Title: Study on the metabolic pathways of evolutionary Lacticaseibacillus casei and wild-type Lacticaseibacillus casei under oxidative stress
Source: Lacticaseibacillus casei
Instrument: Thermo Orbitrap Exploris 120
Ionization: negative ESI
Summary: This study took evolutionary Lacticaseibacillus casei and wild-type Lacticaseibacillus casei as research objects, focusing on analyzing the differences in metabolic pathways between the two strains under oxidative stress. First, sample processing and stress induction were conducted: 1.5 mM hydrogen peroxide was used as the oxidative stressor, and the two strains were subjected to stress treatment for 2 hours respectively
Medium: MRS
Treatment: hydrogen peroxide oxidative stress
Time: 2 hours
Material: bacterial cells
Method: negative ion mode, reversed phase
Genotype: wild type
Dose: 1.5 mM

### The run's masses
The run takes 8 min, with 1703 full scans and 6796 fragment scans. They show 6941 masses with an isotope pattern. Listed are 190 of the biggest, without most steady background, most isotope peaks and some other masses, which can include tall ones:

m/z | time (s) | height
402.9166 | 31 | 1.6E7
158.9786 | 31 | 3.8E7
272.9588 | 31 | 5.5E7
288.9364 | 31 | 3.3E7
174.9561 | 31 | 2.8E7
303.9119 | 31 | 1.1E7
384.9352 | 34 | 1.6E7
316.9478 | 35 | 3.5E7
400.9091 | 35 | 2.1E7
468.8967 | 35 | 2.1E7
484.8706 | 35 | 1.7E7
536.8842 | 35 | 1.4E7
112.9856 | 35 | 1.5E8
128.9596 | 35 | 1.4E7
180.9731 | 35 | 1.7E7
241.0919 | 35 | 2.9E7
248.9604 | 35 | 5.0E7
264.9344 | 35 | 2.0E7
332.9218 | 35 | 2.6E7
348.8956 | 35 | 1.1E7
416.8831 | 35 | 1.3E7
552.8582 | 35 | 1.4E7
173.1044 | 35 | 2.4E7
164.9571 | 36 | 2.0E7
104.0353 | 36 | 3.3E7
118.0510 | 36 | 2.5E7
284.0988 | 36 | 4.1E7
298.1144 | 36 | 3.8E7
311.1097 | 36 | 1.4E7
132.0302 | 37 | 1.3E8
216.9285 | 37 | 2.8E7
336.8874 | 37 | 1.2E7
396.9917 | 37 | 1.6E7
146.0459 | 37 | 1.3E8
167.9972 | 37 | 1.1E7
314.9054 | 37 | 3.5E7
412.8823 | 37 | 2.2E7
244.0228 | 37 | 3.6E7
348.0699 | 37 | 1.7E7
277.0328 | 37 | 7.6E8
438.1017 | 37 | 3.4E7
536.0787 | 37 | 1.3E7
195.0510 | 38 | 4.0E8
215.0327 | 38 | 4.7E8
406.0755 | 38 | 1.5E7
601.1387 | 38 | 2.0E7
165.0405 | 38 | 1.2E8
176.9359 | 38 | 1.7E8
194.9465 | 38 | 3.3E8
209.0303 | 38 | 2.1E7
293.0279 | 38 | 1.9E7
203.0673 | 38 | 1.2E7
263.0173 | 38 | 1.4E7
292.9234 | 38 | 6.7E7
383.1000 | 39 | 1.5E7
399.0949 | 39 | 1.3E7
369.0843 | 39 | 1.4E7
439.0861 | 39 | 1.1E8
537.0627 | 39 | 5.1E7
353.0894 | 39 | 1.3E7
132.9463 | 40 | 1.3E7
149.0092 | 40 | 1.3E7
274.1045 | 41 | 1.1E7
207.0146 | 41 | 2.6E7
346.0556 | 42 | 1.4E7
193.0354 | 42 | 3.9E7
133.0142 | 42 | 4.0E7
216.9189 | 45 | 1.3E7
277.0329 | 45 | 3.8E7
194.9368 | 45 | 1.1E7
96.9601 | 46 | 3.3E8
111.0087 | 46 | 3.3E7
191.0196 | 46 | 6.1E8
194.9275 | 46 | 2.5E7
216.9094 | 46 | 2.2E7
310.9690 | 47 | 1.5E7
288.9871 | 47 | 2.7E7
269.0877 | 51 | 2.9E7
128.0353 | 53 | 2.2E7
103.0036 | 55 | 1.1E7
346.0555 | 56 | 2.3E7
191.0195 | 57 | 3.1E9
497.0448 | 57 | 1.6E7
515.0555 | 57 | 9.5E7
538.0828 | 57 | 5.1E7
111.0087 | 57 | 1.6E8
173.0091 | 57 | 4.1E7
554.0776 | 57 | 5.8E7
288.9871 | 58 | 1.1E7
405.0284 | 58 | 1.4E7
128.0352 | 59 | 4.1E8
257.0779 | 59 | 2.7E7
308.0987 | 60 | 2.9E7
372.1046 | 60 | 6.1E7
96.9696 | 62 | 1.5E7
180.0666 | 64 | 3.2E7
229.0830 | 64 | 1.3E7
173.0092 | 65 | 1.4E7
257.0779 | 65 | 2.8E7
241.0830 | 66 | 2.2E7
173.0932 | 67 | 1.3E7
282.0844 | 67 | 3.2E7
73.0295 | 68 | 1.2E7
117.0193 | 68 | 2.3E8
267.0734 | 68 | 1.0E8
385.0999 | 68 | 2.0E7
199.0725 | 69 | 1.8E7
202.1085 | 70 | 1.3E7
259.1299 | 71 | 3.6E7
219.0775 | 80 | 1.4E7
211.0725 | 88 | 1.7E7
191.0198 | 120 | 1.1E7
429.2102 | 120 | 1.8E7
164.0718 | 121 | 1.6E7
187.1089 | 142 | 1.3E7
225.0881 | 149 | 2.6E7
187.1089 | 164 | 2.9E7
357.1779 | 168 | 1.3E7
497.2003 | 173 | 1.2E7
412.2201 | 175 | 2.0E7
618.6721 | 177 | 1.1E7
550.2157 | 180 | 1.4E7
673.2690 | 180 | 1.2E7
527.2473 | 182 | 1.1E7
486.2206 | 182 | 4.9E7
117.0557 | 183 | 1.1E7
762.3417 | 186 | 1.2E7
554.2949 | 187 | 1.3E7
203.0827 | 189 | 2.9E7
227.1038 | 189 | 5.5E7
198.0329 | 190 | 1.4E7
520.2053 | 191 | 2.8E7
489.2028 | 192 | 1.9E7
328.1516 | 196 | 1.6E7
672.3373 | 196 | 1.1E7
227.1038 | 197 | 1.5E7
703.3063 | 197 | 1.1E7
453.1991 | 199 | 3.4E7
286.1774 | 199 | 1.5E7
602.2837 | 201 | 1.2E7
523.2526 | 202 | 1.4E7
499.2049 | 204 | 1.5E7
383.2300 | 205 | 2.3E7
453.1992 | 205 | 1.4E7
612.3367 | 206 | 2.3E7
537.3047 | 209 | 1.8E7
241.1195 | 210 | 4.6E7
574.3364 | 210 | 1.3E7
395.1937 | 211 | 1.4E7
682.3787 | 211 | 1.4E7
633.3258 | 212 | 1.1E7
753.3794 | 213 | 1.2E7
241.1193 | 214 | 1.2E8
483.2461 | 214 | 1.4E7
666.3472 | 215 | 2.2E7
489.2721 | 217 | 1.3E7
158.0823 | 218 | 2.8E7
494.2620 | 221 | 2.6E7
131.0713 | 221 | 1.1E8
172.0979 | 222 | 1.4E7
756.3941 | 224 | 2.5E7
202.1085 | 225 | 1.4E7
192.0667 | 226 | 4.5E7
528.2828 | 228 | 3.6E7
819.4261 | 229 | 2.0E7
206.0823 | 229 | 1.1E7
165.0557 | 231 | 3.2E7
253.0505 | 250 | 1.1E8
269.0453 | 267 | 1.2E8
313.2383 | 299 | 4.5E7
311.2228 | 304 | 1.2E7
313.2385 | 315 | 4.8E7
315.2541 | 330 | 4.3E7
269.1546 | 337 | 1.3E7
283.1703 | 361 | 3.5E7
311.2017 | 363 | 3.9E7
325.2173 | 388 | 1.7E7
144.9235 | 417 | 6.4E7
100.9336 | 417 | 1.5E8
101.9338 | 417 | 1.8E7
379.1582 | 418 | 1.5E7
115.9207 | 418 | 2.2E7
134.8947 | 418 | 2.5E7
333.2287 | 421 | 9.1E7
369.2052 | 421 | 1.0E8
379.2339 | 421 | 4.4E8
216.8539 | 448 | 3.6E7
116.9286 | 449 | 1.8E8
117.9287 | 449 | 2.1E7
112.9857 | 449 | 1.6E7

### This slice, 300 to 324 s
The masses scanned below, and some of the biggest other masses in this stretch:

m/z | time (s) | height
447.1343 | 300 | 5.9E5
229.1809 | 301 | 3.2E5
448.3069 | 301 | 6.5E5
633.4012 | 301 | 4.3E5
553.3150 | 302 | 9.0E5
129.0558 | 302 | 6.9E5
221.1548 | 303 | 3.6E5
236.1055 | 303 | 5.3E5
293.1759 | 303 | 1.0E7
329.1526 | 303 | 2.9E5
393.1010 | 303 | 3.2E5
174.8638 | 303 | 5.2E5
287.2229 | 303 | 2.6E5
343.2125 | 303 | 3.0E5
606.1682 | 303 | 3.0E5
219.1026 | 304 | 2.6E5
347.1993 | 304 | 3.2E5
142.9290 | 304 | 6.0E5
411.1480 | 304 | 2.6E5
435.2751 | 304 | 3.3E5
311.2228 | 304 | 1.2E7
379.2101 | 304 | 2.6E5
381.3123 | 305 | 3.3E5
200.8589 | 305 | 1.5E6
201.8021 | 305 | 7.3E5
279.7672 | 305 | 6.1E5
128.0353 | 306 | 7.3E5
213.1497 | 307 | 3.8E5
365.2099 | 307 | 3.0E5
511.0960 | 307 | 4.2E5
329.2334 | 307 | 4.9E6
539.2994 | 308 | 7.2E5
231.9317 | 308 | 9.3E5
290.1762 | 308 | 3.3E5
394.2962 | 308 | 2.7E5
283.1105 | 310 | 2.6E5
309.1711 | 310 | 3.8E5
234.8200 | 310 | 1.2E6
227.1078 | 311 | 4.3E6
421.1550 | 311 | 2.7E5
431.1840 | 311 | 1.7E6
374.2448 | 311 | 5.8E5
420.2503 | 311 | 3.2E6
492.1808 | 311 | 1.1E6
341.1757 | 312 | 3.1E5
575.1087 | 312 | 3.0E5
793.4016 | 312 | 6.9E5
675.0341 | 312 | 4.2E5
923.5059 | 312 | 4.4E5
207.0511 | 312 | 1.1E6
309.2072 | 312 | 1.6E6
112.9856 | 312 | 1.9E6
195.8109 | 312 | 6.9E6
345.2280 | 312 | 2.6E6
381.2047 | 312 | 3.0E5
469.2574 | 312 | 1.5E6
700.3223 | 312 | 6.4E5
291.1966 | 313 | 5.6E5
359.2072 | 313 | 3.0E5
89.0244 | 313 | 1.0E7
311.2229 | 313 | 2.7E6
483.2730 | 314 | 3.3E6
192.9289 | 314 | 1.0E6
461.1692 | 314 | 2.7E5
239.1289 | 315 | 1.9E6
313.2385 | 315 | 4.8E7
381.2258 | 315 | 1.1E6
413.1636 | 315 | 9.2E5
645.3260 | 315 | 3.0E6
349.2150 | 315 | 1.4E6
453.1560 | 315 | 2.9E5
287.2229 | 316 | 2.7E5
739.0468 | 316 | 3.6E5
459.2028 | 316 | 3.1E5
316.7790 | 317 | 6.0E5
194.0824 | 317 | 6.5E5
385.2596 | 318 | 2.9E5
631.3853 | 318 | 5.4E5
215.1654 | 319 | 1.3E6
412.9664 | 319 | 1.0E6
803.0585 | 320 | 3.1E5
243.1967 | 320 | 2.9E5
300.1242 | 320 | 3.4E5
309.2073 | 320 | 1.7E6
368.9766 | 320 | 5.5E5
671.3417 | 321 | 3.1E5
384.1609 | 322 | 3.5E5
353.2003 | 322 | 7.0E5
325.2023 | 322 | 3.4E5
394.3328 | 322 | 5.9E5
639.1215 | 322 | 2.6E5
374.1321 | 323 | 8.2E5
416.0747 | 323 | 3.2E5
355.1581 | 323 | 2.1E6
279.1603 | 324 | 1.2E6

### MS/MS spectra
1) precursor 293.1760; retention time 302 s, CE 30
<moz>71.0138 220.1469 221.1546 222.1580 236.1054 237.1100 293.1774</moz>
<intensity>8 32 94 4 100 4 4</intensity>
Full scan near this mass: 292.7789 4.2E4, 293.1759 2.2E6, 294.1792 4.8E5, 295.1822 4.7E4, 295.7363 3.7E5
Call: Level 4: C17H25O4-.
Fragment ions:
71.0138 = C3H3O2-
220.1469 = C14H20O2-•
221.1546 = C14H21O2- (loss of C3H4O2)
236.1054 = C13H16O4-•
293.1774 = C17H25O4- (precursor)

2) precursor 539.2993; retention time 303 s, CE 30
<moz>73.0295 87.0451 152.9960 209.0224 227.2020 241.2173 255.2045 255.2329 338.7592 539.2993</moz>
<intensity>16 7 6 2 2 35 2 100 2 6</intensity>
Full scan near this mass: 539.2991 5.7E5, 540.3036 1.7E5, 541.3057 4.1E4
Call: Ion C25H48O10P-, likely [M-H]- of C25H49O10P; structure open. Estimated probability 0.93.
Fragment ions:
73.0295 = C3H5O2-
87.0451 = C4H7O2-
152.9960 = C3H6O5P-
241.2173 = C15H29O2-
255.2329 = C16H31O2-
539.2993 = C25H48O10P- (precursor)

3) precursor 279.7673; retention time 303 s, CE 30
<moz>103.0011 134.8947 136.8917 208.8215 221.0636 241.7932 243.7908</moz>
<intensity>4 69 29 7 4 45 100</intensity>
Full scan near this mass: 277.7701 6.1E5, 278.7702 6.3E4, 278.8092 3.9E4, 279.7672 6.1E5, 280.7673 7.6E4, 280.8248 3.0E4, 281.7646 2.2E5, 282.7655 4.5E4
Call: Likely inorganic or metal-containing ion. Estimated probability 0.80.

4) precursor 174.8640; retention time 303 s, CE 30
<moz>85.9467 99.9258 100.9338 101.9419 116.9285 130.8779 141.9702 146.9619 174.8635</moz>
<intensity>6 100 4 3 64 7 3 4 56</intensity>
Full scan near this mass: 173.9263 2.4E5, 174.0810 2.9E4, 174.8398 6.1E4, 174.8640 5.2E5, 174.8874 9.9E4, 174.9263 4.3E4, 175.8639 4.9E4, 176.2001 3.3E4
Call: Likely inorganic or metal-containing ion. Estimated probability 0.80.

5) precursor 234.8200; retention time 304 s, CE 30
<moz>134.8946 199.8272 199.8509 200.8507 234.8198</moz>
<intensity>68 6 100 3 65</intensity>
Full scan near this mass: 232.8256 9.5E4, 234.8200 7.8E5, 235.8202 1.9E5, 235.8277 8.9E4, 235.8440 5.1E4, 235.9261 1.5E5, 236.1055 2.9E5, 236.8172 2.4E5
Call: Likely inorganic or metal-containing ion. Estimated probability 0.80.

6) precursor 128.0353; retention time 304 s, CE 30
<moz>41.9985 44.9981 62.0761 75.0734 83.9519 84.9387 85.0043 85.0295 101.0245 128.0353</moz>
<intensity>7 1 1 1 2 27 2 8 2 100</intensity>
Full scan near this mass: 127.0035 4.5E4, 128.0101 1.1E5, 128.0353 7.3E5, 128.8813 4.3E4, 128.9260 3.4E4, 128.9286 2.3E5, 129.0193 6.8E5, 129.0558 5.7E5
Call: The ion is C5H6NO3-.

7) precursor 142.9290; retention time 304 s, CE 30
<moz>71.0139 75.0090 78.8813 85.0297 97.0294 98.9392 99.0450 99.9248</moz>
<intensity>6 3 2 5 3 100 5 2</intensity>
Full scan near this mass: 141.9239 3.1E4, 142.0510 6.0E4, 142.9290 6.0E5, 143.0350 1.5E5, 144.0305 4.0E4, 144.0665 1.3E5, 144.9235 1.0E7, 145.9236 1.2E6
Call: Likely inorganic or metal-containing ion. Estimated probability 0.80.

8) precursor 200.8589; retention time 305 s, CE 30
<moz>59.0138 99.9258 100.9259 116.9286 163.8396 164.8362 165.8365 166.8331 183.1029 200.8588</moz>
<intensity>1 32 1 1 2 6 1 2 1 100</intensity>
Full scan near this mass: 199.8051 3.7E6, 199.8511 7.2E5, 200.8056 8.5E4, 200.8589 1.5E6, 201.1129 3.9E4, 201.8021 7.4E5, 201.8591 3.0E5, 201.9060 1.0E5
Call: Likely inorganic or metal-containing ion. Estimated probability 0.80.

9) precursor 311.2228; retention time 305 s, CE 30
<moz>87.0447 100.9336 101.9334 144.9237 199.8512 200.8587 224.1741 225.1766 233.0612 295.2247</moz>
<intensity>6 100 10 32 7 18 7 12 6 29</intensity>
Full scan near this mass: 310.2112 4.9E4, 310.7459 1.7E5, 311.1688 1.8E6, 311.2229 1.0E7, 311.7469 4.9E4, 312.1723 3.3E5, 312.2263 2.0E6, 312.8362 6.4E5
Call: The ion is C18H31O4-. This scan alone may not settle the call. Much of the strong signal is not assigned to this ion.

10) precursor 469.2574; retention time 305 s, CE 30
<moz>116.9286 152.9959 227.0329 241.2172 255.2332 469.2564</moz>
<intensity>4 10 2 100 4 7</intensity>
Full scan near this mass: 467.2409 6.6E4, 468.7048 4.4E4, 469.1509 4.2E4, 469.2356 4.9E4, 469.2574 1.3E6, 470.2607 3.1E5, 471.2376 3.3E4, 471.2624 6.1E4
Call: LPG 15:0, C21H43O9P, [M-H]-; lysophosphatidylglycerol by its class-specific fragments.
Fragment ions:
152.9959 = C3H6O5P-
241.2172 = C15H29O2-
469.2564 = C21H42O9P- (precursor)

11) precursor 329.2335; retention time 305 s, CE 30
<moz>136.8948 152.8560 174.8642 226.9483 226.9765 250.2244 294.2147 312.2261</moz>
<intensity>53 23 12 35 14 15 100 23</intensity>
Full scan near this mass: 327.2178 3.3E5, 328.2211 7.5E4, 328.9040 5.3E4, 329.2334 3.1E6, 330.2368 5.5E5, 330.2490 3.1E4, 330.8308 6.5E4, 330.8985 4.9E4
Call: The ion is C18H33O5-. This scan alone may not settle the call. Much of the strong signal is not assigned to this ion.

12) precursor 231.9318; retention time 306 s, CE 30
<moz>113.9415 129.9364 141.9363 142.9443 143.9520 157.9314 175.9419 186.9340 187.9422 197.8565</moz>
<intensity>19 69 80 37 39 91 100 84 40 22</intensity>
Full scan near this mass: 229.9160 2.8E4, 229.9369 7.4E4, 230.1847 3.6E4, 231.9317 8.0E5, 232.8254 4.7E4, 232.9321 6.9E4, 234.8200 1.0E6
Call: Likely inorganic or metal-containing ion. Estimated probability 0.80.

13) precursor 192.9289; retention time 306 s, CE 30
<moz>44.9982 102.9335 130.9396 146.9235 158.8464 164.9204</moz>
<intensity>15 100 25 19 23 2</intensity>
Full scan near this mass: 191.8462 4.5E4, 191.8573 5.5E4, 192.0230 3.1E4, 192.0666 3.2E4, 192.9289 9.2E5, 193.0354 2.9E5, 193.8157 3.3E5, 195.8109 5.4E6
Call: Likely inorganic or metal-containing ion. Estimated probability 0.80.

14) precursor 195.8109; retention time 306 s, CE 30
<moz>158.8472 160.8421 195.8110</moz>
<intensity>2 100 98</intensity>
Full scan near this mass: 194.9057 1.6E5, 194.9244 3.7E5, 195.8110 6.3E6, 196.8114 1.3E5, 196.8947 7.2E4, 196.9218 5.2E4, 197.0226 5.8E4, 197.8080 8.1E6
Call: Likely inorganic or metal-containing ion. This scan alone may not settle the call. Estimated probability 0.77.

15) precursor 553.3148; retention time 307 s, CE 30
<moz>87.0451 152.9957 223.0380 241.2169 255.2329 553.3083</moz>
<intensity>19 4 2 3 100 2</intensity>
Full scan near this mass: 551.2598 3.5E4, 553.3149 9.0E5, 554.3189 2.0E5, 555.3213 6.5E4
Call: Tentative composition C26H50O10P-.
Fragment ions:
87.0451 = C4H7O2-
255.2329 = C16H31O2-
553.3083 = C26H50O10P- (precursor)

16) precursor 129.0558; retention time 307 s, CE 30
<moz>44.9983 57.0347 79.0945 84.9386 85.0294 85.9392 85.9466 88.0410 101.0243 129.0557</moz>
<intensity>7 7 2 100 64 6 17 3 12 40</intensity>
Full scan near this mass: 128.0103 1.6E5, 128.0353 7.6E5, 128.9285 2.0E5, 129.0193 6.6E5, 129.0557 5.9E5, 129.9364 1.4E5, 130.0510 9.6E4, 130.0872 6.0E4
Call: The ion is C6H9O3-. The spectrum may be mixed.

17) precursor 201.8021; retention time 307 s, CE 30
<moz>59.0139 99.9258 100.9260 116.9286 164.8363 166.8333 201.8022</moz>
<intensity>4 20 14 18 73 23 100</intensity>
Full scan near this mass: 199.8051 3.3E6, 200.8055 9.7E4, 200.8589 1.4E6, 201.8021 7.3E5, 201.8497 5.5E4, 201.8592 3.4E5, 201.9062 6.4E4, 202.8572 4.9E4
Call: Likely inorganic or metal-containing ion. Estimated probability 0.80.

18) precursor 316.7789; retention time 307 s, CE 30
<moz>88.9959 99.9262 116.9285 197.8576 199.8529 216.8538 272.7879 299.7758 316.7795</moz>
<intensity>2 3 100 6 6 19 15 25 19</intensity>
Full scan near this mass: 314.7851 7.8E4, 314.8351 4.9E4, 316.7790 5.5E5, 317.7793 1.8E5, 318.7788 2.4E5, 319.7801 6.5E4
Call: Likely inorganic or metal-containing ion. Estimated probability 0.80.

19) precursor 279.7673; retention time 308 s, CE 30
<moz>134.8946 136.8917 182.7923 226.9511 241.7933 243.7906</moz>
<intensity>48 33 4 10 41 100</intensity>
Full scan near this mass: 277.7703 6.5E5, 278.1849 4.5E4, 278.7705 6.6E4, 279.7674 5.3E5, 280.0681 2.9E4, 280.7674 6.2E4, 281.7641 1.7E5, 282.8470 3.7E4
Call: Likely inorganic or metal-containing ion. Estimated probability 0.80.

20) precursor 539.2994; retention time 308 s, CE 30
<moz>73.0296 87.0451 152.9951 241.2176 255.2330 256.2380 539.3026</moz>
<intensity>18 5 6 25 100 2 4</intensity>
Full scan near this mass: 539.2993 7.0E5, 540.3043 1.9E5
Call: Ion C25H48O10P-, likely [M-H]- of C25H49O10P; structure open. Estimated probability 0.93. Class: Glycerophospholipids.
Fragment ions:
73.0296 = C3H5O2-
87.0451 = C4H7O2-
152.9951 = C3H6O5P-
241.2176 = C15H29O2-
255.2330 = C16H31O2-
539.3026 = C25H48O10P- (precursor)

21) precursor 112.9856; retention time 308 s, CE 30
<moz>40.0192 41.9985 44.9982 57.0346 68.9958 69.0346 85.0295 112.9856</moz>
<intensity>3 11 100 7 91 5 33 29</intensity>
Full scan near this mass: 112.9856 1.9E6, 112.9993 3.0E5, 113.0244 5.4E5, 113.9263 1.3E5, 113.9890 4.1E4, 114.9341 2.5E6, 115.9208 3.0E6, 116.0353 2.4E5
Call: The ion is C2F3O2-.

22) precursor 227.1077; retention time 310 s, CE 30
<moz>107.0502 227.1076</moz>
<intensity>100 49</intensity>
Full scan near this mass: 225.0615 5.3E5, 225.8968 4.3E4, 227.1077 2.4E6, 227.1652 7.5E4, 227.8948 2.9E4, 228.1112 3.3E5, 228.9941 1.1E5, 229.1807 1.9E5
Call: Ion C15H15O2-, likely [M-H]- of C15H16O2; structure open. Estimated probability 0.99. Class: Benzene and substituted derivatives.
Structure candidates for C15H16O2 [M-H]-, most likely first:
2-[(2-hydroxy-5-methylphenyl)methyl]-4-methylphenol, Cc1ccc(O)c(Cc2cc(C)ccc2O)c1 15%
4-[(4-hydroxy-3-methylphenyl)methyl]-2-methylphenol, Cc1cc(Cc2ccc(O)c(C)c2)ccc1O 4%
none of these 81%
Fragment ions:
107.0502 = C7H7O-
227.1076 = C15H15O2- (precursor)

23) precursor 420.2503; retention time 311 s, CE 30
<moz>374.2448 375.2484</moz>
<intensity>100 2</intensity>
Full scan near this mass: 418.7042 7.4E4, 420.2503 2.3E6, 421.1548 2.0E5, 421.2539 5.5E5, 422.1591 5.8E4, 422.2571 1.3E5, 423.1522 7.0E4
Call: The ion is C22H34N3O5-. Estimated probability 0.98. Class: Benzene and substituted derivatives.
Fragment ions:
374.2448 = C21H32N3O3- (loss of CH2O2)

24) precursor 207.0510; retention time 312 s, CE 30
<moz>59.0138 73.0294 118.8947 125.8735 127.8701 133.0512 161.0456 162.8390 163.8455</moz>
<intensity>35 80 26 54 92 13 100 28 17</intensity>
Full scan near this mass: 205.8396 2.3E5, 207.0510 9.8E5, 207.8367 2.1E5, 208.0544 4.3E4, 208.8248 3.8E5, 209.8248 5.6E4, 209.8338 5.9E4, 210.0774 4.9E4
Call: The ion is C7H11O7-. Estimated probability 0.99.
Fragment ions:
59.0138 = C2H3O2-
73.0294 = C3H5O2-
133.0512 = C5H9O4- (loss of C2H2O3)
161.0456 = C6H9O5- (loss of CH2O2)

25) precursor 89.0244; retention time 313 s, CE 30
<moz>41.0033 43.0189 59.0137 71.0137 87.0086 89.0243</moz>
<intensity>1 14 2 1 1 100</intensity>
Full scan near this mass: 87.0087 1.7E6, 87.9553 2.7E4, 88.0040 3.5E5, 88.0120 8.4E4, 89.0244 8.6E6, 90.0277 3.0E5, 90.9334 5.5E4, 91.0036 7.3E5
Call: The ion is C3H5O3-. Estimated probability 1.00.
Fragment ions:
41.0033 = C2HO- (loss of CH4O2)
43.0189 = C2H3O- (loss of CH2O2)
59.0137 = C2H3O2- (loss of CH2O)
71.0137 = C3H3O2- (loss of H2O)
89.0243 = C3H5O3- (precursor)

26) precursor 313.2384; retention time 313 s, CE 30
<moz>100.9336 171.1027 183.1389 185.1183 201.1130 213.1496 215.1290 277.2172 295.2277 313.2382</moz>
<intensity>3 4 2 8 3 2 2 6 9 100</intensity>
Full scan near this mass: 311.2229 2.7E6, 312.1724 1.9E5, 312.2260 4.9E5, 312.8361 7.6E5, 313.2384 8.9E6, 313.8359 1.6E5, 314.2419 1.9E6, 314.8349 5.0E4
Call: The ion is C18H33O4-. Estimated probability 1.00.
Fragment ions:
171.1027 = C9H15O3-
183.1389 = C11H19O2-
185.1183 = C10H17O3-
201.1130 = C10H17O4-
213.1496 = C12H21O3-
215.1290 = C11H19O4- (loss of C7H14)
277.2172 = C18H29O2- (loss of 2 H2O)
295.2277 = C18H31O3- (loss of H2O)
313.2382 = C18H33O4- (precursor)

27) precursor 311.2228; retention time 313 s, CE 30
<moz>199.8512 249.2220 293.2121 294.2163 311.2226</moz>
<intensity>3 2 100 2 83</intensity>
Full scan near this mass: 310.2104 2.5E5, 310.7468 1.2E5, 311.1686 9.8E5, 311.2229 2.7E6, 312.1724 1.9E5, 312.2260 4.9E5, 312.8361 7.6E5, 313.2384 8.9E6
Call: The ion is C18H31O4-. Estimated probability 1.00. Class: Fatty Acyls.
Fragment ions:
293.2121 = C18H29O3- (loss of H2O)
311.2226 = C18H31O4- (precursor)

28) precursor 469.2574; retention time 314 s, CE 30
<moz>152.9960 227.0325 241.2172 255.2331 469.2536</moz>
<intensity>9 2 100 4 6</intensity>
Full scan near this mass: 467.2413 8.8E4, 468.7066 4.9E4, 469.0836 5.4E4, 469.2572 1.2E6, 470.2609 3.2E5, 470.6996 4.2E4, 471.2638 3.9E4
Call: LPG 15:0, C21H43O9P, [M-H]-; lysophosphatidylglycerol by its class-specific fragments.
Fragment ions:
152.9960 = C3H6O5P-
241.2172 = C15H29O2-
469.2536 = C21H42O9P- (precursor)

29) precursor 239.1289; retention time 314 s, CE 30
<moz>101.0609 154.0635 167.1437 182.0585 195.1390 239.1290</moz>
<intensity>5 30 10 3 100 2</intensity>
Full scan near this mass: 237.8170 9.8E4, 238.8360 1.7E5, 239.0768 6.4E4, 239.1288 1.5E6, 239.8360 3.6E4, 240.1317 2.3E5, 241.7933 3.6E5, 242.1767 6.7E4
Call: Ion C13H19O4-, likely [M-H]- of C13H20O4; structure open. Estimated probability 0.99.
Structure candidates for C13H20O4 [M-H]-, most likely first:
CC(C)CC(=O)C1=C(O)C(CC(C)C)OC1=O 7%
CC(C)(C)C(=O)C1(O)OC(=O)C=C1C(C)(C)C (in silico) 7%
none of these 86%
Fragment ions:
101.0609 = C5H9O2-
154.0635 = C8H10O3-•
167.1437 = C11H19O- (loss of C2O3)
195.1390 = C12H19O2- (loss of CO2)
239.1290 = C13H19O4- (precursor)

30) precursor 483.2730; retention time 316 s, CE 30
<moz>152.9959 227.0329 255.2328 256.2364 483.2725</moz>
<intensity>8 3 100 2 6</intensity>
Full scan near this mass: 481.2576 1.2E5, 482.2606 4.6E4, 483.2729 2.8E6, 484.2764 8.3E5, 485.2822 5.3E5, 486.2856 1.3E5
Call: [M-H]- of LPG 16:0, C22H45O9P (rule-based lipid annotation).
Fragment ions:
152.9959 = C3H6O5P-
255.2328 = C16H31O2-
483.2725 = C22H44O9P- (precursor)

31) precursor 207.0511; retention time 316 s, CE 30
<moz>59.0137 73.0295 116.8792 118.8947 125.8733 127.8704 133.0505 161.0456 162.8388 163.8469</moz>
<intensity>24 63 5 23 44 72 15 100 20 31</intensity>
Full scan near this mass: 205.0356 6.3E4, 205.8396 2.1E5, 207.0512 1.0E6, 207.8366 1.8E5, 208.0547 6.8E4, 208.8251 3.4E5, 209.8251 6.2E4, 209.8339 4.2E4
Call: The ion is C7H11O7-. Estimated probability 0.99.
Fragment ions:
59.0137 = C2H3O2-
73.0295 = C3H5O2-
133.0505 = C5H9O4- (loss of C2H2O3)
161.0456 = C6H9O5- (loss of CH2O2)

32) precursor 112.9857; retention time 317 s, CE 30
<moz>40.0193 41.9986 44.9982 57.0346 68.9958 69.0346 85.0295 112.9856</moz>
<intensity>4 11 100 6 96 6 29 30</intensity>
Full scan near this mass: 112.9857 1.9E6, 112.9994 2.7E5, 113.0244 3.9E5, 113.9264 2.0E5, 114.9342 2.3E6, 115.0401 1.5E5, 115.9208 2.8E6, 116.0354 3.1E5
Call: The ion is C2H2NaO4-. Another ion of the same compound would help confirm this. Estimated probability 0.94.
Fragment ions:
44.9982 = CHO2- (loss of CHNaO2)
68.9958 = CH2NaO2- (loss of CO2)
112.9856 = C2H2NaO4- (precursor)

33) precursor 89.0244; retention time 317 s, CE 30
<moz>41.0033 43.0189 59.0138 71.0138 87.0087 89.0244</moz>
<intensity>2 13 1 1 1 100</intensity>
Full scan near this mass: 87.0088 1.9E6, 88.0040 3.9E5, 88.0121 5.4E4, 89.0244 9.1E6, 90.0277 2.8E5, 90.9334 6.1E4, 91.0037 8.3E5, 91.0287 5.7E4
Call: The ion is C3H5O3-. Estimated probability 1.00.
Fragment ions:
41.0033 = C2HO- (loss of CH4O2)
43.0189 = C2H3O- (loss of CH2O2)
59.0138 = C2H3O2- (loss of CH2O)
71.0138 = C3H3O2- (loss of H2O)
89.0244 = C3H5O3- (precursor)

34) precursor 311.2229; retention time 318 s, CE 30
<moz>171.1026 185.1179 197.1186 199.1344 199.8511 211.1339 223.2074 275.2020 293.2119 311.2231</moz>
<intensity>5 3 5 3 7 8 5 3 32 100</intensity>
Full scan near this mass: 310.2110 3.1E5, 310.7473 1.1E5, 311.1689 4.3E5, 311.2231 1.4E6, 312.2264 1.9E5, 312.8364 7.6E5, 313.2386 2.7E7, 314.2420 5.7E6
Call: The ion is C18H31O4-. Estimated probability 1.00.
Fragment ions:
171.1026 = C9H15O3-
185.1179 = C10H17O3-
197.1186 = C11H17O3-
199.1344 = C11H19O3-
211.1339 = C12H19O3-
223.2074 = C15H27O- (loss of C3H4O3)
275.2020 = C18H27O2- (loss of 2 H2O)
293.2119 = C18H29O3- (loss of H2O)
311.2231 = C18H31O4- (precursor)

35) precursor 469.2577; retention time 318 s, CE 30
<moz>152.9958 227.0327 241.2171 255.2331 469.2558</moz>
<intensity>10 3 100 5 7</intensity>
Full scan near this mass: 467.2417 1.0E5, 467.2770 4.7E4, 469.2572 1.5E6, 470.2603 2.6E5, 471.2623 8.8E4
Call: Level 3: LPG 15:0 | C21H43O9P | [M-H]-. Branching and the place of the chain on the backbone are not determined.
Fragment ions:
152.9958 = C3H6O5P-
241.2171 = C15H29O2-
469.2558 = C21H42O9P- (precursor)

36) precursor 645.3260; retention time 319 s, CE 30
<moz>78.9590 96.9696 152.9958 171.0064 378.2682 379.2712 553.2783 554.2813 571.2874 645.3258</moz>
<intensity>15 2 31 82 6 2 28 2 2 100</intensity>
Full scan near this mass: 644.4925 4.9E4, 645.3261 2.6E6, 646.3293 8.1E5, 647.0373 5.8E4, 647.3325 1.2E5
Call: Formula C28H55O14P ([M-H]-), rings plus double bonds: 2. No structure assigned.
Fragment ions:
78.9590 = O3P-
152.9958 = C3H6O5P-
171.0064 = C3H8O6P-
553.2783 = C25H46O11P- (loss of C3H8O3)
645.3258 = C28H54O14P- (precursor)

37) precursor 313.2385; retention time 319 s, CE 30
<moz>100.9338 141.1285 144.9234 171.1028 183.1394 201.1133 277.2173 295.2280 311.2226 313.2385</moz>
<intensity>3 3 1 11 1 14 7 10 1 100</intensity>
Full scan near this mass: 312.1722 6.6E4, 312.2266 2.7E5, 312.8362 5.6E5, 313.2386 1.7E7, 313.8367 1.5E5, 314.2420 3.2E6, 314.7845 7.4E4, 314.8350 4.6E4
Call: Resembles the [M-H]- spectrum of FA 18:2;O (m/z 295.2279); the precursor differs by +H2O. That gives C18H33O4-. The link is tentative.
Fragment ions:
141.1285 = C9H17O-
171.1028 = C9H15O3-
201.1133 = C10H17O4-
277.2173 = C18H29O2- (loss of 2 H2O)
295.2280 = C18H31O3- (loss of H2O)
313.2385 = C18H33O4- (precursor)

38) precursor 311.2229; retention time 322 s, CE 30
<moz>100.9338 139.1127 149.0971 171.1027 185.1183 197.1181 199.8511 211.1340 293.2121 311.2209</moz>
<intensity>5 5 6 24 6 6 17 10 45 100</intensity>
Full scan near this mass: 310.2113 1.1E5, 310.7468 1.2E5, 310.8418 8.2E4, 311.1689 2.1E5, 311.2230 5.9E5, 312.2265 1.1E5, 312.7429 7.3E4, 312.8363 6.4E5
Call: Ion C18H31O4-, likely [M-H]- of C18H32O4; structure open. Estimated probability 0.97.
Structure candidates for C18H32O4 [M-H]-, most likely first:
CCCCCC1OC1CC1OC1CCCCCCCC(=O)O 23%
none of these 77%
Fragment ions:
139.1127 = C9H15O-
149.0971 = C10H13O-
171.1027 = C9H15O3-
185.1183 = C10H17O3-
197.1181 = C11H17O3-
211.1340 = C12H19O3-
293.2121 = C18H29O3- (loss of H2O)
311.2209 = C18H31O4- (precursor)

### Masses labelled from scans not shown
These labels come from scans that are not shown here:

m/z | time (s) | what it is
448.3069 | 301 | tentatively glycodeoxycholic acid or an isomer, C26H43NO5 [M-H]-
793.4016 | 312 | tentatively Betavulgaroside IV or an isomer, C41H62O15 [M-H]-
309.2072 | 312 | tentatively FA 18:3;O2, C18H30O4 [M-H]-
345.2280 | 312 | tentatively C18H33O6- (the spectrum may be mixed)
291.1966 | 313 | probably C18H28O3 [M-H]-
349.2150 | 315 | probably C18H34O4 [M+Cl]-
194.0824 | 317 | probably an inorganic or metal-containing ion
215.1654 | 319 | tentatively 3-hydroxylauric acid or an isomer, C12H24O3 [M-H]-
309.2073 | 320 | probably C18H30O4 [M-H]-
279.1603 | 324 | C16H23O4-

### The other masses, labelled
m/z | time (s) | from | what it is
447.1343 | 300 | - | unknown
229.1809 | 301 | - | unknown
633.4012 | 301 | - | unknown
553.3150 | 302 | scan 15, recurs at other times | tentatively C26H50O10P- (perhaps background, or a peak's tail)
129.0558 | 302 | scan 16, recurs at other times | probably C6H9O3- (the spectrum may be mixed) (perhaps background, or a peak's tail)
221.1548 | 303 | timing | probably an in-source fragment of the molecule that gives 293.1759 (C17H25O4-)
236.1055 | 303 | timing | probably an in-source fragment of the molecule that gives 293.1759 (C17H25O4-)
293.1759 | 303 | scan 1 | C17H25O4-
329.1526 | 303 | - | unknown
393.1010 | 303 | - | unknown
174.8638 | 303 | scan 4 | probably an inorganic or metal-containing ion
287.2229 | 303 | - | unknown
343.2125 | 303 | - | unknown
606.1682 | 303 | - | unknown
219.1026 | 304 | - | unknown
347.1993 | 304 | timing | probably [M+Cl]- of the molecule that gives 311.2228 (C18H32O4)
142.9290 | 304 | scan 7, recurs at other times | probably an inorganic or metal-containing ion (perhaps background, or a peak's tail)
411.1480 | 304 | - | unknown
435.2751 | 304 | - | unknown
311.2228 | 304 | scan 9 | probably C18H31O4- (the spectrum may be mixed), which with 347.1993 and 379.2101 fits [M-H]- of C18H32O4
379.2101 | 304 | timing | probably [M-H+HCOONa]- of the molecule that gives 311.2228 (C18H32O4)
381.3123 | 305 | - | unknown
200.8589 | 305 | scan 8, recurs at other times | probably an inorganic or metal-containing ion (perhaps background, or a peak's tail)
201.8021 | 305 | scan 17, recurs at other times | probably an inorganic or metal-containing ion (perhaps background, or a peak's tail)
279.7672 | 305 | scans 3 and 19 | probably an inorganic or metal-containing ion
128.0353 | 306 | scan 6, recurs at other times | probably C5H6NO3- (perhaps background, or a peak's tail)
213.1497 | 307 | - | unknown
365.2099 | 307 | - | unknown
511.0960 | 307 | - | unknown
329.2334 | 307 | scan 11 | probably C18H33O5- (the spectrum may be mixed)
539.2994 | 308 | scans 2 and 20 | probably C25H49O10P [M-H]-
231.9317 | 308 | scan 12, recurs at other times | probably an inorganic or metal-containing ion (perhaps background, or a peak's tail)
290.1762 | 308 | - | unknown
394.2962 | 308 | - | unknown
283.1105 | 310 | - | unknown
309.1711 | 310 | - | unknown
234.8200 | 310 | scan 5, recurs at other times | probably an inorganic or metal-containing ion (perhaps background, or a peak's tail)
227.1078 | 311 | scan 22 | probably C15H16O2 [M-H]-
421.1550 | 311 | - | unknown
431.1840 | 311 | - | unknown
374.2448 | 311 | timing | probably an in-source fragment of the molecule that gives 420.2503 (C22H34N3O5-)
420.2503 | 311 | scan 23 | C22H34N3O5-
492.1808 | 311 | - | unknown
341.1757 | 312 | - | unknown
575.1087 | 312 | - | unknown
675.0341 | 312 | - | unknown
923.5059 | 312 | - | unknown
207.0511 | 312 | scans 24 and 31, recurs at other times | C7H11O7- (perhaps background, or a peak's tail)
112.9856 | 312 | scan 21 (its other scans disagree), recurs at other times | probably C2F3O2- (perhaps background, or a peak's tail)
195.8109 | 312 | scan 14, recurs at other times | probably an inorganic or metal-containing ion (perhaps background, or a peak's tail)
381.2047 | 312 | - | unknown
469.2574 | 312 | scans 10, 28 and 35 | LPG 15:0, C21H43O9P [M-H]-
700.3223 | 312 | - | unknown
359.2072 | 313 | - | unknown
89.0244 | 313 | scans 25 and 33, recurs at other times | C3H5O3- (perhaps background, or a peak's tail)
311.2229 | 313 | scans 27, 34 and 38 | probably C18H32O4 [M-H]-
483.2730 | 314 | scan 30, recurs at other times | LPG 16:0, C22H45O9P [M-H]- (perhaps background, or a peak's tail)
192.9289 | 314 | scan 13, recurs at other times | probably an inorganic or metal-containing ion (perhaps background, or a peak's tail)
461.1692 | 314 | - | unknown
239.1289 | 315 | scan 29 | probably C13H20O4 [M-H]-
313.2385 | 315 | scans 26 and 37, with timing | probably [M-H]- of the molecule that gives 349.2150 (C18H34O4)
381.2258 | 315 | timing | probably [M-H+HCOONa]- of the molecule that gives 349.2150 (C18H34O4)
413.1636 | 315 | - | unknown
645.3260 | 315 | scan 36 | probably C28H55O14P [M-H]-
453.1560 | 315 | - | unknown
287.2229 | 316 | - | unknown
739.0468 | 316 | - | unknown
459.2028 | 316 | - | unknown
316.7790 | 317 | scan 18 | probably an inorganic or metal-containing ion
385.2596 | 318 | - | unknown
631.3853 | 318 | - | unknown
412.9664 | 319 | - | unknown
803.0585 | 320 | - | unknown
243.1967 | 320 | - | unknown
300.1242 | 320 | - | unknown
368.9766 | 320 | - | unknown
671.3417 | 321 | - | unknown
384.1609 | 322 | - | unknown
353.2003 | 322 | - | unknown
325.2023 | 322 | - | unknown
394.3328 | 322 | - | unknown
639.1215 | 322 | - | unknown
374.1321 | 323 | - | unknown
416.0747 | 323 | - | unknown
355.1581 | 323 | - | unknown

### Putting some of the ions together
- At 304 s, 3 masses probably come from one molecule, C18H32O4: 311.2228 [M-H]-, 347.1993 [M+Cl]- and 379.2101 [M-H+HCOONa]-.
- At 315 s, 3 masses probably come from one molecule, C18H34O4: 349.2150 [M+Cl]-, 313.2385 [M-H]- and 381.2258 [M-H+HCOONa]-.